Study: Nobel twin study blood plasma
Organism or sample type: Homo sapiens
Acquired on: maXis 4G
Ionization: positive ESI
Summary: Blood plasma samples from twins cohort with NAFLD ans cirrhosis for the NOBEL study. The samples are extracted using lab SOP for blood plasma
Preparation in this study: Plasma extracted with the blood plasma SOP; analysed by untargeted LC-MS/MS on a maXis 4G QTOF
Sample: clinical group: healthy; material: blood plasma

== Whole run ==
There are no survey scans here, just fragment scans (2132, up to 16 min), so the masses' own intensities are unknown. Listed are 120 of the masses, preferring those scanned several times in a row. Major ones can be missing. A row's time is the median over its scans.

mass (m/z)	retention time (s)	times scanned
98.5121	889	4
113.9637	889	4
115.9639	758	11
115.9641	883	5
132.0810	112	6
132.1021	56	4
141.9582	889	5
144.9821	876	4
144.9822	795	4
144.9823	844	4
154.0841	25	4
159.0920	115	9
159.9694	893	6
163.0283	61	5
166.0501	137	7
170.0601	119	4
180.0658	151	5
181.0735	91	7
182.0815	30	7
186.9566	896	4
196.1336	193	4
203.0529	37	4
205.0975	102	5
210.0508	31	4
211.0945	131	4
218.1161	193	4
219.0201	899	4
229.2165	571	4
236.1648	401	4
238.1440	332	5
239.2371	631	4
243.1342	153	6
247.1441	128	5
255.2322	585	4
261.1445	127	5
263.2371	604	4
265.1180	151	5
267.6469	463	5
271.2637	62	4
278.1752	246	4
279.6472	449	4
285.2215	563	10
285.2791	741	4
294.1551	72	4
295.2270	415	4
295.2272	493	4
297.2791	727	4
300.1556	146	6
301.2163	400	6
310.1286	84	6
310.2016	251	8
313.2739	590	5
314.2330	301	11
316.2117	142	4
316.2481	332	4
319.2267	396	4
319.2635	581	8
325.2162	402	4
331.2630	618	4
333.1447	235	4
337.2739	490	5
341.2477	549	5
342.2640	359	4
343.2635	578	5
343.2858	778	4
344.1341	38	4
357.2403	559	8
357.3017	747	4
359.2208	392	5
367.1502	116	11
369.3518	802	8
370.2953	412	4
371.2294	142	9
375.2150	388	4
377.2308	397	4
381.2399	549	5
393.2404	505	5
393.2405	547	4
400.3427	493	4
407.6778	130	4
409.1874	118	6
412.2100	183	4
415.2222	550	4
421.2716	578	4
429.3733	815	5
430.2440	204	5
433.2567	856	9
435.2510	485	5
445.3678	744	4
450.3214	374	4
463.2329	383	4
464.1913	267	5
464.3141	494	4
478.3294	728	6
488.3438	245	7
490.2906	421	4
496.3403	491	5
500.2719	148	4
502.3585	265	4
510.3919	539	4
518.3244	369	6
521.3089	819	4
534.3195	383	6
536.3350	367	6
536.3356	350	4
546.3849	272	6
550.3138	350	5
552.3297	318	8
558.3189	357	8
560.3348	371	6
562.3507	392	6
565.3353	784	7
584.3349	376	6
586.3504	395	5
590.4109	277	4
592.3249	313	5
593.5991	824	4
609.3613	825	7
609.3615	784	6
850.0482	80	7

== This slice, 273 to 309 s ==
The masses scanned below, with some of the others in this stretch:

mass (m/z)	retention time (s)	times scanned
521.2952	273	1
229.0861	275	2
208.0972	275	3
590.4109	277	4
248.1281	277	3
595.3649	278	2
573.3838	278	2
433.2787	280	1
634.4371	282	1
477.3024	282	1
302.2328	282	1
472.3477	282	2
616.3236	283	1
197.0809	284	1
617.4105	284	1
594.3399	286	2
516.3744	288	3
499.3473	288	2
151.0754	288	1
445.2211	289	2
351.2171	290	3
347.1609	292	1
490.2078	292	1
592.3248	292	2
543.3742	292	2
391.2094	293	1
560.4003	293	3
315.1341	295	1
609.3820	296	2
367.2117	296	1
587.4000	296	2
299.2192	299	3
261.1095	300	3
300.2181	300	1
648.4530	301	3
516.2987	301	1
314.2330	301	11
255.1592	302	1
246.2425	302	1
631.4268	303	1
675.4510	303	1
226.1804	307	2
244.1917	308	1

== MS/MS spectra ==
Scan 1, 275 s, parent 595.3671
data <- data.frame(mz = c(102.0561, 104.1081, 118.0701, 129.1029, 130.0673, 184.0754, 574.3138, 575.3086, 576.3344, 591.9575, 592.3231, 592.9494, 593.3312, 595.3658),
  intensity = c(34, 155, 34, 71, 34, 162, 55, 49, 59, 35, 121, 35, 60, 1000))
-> Small ions: 129.1029 C6H13N2O+.

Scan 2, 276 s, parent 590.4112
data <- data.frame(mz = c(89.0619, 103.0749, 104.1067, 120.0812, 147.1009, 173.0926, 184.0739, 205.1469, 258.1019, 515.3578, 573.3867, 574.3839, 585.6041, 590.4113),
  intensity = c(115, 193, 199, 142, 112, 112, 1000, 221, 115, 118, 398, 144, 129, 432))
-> Small ions: 173.0926 C7H13N2O3+, 120.0812 C8H10N+, 104.1067 C5H14NO+.

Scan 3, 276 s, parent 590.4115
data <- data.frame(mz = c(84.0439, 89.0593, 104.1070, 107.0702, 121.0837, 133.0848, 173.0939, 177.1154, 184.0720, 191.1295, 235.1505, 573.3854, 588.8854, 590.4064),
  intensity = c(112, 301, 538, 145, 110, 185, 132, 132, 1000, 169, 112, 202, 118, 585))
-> Neutral losses: NH3 to 573.3854. Small ions: 107.0702 C4H11O3+, 104.1070 C5H14NO+, 89.0593 C4H9O2+, 84.0439 C4H6NO+.

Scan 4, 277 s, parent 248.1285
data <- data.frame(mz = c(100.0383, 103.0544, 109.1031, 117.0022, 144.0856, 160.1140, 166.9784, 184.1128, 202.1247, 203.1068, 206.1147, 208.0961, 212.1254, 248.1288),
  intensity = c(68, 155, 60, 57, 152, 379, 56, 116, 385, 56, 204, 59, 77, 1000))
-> Ion formula probably C14H18NO3+.

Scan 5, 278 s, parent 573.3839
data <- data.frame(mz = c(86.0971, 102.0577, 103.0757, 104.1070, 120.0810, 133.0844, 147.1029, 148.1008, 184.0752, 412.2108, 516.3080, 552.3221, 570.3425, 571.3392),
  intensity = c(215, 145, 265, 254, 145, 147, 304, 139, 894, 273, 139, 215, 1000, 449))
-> Small ions: 120.0810 C8H10N+, 104.1070 C5H14NO+, 103.0757 C5H11O2+.

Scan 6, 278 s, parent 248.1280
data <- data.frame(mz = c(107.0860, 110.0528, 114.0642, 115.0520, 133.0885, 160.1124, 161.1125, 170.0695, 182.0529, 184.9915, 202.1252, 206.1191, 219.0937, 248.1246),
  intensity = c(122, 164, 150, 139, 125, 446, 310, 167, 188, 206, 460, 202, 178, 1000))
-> Small ions: 160.1124 C11H14N+, 107.0860 C8H11+.

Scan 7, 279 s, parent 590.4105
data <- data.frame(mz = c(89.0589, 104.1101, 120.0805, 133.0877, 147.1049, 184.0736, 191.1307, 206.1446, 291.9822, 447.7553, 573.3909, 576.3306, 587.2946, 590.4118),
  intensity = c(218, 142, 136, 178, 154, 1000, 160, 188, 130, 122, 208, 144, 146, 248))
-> Small ions: 120.0805 C8H10N+.

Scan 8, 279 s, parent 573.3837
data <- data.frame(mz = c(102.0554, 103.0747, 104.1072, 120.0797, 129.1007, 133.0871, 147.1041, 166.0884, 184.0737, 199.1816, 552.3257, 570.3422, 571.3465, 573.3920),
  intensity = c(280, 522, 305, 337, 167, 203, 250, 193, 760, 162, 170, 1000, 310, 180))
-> Small ions: 104.1072 C5H14NO+, 102.0554 C4H8NO2+.

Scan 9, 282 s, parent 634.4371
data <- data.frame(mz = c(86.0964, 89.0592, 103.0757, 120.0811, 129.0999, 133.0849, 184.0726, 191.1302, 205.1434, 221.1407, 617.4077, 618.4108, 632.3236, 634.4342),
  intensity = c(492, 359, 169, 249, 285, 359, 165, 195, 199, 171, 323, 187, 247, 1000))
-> Small ions: 120.0811 C8H10N+, 103.0757 C5H11O2+, 89.0592 C4H9O2+, 86.0964 C5H12N+.

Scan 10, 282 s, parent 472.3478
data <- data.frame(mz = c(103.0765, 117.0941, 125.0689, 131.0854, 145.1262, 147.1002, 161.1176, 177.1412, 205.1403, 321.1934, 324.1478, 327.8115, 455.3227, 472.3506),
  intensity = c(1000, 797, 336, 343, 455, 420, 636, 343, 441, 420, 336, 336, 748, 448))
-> Small ions: 161.1176 C8H17O3+, 131.0854 C10H11+.

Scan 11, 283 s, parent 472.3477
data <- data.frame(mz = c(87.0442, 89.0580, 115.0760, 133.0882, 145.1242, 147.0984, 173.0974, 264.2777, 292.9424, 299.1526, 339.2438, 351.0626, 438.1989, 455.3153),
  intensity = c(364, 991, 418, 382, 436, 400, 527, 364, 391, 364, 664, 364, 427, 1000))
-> Ion formula probably C22H50NO9+. This spectrum alone may not be enough to confirm it. Much of the strong signal is not assigned to this ion.

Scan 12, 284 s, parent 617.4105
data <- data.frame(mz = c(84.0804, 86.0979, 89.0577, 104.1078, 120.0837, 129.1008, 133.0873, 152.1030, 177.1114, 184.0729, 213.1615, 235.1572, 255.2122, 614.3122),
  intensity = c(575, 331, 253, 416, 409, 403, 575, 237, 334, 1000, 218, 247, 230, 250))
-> Small ions: 84.0804 C5H10N+.

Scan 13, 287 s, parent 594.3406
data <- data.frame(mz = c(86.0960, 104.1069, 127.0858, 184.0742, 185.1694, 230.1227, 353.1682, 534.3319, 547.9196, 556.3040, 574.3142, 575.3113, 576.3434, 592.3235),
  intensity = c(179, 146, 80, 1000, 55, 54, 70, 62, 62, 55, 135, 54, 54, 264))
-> Ion formula probably C28H53NO10P+. (p = 0.79).
Annotated peaks: 86.0960 C5H12N+; 104.1069 C5H14NO+; 184.0742 C5H15NO4P+

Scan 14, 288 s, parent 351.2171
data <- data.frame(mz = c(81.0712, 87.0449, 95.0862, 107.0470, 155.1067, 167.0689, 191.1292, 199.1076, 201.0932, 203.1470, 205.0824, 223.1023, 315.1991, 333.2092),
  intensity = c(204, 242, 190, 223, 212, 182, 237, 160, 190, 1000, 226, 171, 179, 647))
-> Ion formula probably C20H31O5+.

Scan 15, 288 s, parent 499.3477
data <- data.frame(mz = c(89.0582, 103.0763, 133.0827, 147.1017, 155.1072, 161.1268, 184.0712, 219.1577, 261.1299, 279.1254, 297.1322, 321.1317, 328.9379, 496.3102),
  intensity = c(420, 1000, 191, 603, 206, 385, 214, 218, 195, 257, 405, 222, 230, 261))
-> Small ions: 155.1072 C9H15O2+, 147.1017 C7H15O3+.

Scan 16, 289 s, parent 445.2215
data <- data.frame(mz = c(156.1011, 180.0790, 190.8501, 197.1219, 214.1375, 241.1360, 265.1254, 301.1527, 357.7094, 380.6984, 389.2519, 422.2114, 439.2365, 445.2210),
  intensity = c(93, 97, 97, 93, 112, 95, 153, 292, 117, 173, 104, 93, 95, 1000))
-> Unassigned.

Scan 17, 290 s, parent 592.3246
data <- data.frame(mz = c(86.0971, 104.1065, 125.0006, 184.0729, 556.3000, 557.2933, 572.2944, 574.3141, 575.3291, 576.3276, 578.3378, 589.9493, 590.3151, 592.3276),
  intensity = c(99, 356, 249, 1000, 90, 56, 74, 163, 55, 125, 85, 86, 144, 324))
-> Likely formula C28H50NO10P ([M+H]+, ion C28H51NO10P+). (p = 0.80).
Annotated peaks: 86.0971 C5H12N+; 104.1065 C5H14NO+; 125.0006 C2H6O4P+; 184.0729 C5H15NO4P+; 574.3141 C28H49NO9P+; 592.3276 C28H51NO10P+ precursor
Structure candidates for C28H50NO10P [M+H]+, most likely first: 2-(prostaglandin H2)-glycero-3-phosphocholine, CCCCCC(O)C=CC1C2CC(OO2)C1CC=CCCCC(=O)OC(CO)COP(=O)([O-])OCC[N+](C)(C)C (39%); 2-(prostaglandin E2)-glycero-3-phosphocholine, CCCCCC(O)C=CC1C(O)CC(=O)C1CC=CCCCC(=O)OC(CO)COP(=O)([O-])OCC[N+](C)(C)C (32%); not listed (29%)

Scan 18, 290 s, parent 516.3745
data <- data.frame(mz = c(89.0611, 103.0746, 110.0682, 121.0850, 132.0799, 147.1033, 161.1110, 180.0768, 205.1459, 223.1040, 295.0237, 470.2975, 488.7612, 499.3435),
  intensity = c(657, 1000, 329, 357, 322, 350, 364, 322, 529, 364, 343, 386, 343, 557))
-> Ion formula probably C24H54NO10+. This spectrum alone may not be enough to confirm it.

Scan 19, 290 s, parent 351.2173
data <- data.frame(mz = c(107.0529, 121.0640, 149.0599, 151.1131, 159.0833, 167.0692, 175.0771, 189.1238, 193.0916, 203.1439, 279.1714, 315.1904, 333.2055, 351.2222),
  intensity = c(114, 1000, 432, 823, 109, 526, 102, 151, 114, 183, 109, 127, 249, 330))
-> Likely formula C20H30O5 ([M+H]+, ion C20H31O5+).

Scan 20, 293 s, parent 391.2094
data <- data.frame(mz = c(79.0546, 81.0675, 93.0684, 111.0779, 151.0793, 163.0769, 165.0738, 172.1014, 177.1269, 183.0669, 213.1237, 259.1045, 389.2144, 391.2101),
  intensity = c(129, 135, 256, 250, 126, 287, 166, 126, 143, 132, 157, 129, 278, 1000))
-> Ion formula probably C20H32NaO6+.

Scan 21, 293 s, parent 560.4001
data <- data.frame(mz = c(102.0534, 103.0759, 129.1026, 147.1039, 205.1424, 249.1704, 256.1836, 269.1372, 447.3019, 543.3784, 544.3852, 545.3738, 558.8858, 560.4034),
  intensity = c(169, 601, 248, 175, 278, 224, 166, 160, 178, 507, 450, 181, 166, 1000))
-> Small ions: 129.1026 C6H13N2O+, 103.0759 C5H11O2+.

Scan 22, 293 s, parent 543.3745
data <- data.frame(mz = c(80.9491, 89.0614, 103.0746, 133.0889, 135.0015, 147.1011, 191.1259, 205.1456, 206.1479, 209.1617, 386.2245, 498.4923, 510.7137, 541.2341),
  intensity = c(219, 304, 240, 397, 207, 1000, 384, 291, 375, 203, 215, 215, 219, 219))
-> Unassigned.

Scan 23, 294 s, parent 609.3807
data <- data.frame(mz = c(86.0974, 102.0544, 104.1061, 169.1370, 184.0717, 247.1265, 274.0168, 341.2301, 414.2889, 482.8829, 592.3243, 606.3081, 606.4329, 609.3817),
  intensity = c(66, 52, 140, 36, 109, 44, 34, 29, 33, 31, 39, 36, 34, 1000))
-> Small ions: 102.0544 C4H8NO2+.

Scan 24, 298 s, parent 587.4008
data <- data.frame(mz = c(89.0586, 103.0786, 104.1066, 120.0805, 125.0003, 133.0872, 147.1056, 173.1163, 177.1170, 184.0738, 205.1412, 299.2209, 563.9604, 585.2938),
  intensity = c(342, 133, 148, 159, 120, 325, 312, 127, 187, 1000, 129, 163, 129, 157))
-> Small ions: 120.0805 C8H10N+, 104.1066 C5H14NO+.

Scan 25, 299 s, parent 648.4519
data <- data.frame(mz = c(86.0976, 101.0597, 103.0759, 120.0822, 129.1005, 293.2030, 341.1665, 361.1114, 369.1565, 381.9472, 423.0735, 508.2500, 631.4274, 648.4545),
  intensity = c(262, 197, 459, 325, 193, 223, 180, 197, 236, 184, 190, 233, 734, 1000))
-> Small ions: 103.0759 C5H11O2+, 101.0597 C5H9O2+.

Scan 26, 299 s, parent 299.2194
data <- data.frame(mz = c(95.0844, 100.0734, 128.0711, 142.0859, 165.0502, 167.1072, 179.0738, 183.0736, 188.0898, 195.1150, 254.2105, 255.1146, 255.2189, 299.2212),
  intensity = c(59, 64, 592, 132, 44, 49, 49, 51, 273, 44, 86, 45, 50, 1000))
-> Unknown.

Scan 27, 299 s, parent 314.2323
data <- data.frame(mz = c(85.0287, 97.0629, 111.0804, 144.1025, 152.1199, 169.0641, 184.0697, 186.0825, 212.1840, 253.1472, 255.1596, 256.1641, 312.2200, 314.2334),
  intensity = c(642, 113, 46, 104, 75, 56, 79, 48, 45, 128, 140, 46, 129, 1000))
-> acylcarnitine; CAR 10:1; C17H31NO4; [M+H]+. The chain is known only by its carbons and double bonds.
Annotated peaks: 85.0287 C4H5O2+; 111.0804 C7H11O+; 144.1025 C7H14NO2+; 255.1596 C14H23O4+; 314.2334 C17H32NO4+ precursor

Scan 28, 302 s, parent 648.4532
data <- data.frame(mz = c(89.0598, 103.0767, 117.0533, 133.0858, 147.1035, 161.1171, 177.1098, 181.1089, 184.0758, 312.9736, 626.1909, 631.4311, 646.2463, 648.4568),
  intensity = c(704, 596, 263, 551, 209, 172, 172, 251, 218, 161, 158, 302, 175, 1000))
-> Small ions: 161.1171 C8H17O3+, 133.0858 C6H13O3+, 89.0598 C4H9O2+.

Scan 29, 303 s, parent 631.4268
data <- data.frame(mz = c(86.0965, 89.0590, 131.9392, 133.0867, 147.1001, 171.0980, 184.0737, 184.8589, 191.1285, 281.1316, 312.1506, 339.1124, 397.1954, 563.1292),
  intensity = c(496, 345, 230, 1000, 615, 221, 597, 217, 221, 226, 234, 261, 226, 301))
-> Small ions: 86.0965 C5H12N+.

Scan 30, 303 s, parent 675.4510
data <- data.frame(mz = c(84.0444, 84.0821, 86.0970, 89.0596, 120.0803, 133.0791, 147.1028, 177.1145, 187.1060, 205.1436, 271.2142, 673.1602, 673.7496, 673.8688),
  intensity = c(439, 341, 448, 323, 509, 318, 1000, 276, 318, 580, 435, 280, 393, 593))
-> Small ions: 120.0803 C8H10N+, 89.0596 C4H9O2+, 86.0970 C5H12N+, 84.0444 C4H6NO+.

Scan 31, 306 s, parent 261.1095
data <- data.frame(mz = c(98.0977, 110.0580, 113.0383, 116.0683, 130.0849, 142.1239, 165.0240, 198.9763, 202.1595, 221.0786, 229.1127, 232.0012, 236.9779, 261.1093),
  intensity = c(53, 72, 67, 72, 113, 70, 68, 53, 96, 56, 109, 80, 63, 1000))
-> Ion formula probably C13H18NaO4+. This scan alone may not settle the call.

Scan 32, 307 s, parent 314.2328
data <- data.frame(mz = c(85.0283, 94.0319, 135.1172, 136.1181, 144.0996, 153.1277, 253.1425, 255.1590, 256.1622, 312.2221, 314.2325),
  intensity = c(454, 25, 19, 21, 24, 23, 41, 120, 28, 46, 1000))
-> Ion formula C17H32NO4+; adduct and structure open. This scan alone may not settle the call. (p = 0.96).
Annotated peaks: 85.0283 C4H5O2+; 135.1172 C10H15+; 153.1277 C10H17O+; 255.1590 C14H23O4+; 314.2325 C17H32NO4+ precursor

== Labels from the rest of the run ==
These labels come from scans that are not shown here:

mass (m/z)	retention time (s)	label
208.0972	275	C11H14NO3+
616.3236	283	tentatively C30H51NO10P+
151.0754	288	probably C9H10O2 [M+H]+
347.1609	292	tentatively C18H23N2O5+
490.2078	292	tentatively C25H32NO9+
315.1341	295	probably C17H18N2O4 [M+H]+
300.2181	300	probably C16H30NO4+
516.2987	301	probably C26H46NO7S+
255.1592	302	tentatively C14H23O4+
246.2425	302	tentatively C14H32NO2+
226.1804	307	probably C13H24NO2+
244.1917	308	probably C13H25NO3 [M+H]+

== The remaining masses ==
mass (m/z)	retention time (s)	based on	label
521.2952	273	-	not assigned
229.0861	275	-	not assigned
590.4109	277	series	likely an ethoxylated polymer, one of a series with steps of C2H4O
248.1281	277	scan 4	tentatively C14H18NO3+
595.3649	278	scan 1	not assigned
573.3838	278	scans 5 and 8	not assigned
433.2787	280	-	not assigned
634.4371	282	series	likely an ethoxylated polymer, one of a series with steps of C2H4O
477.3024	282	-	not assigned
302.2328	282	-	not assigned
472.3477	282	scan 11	tentatively C22H50NO9+ (the spectrum may be mixed)
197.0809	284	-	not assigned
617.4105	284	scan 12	not assigned
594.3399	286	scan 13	tentatively C28H53NO10P+
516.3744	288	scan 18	tentatively C24H54NO10+
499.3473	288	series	likely an ethoxylated polymer, one of a series with steps of C2H4O
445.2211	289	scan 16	not assigned
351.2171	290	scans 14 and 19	probably C20H30O5 [M+H]+
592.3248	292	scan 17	probably C28H50NO10P [M+H]+
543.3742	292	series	likely an ethoxylated polymer, one of a series with steps of C2H4O
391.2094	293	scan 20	tentatively C20H32NaO6+
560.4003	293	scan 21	not assigned
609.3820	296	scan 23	not assigned
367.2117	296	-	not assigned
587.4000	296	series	likely an ethoxylated polymer, one of a series with steps of C2H4O
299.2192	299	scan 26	not assigned
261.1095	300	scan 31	tentatively C13H18NaO4+
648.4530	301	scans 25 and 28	not assigned
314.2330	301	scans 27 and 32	CAR 10:1, C17H31NO4 [M+H]+
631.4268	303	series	likely an ethoxylated polymer, one of a series with steps of C2H4O
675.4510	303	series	likely an ethoxylated polymer, one of a series with steps of C2H4O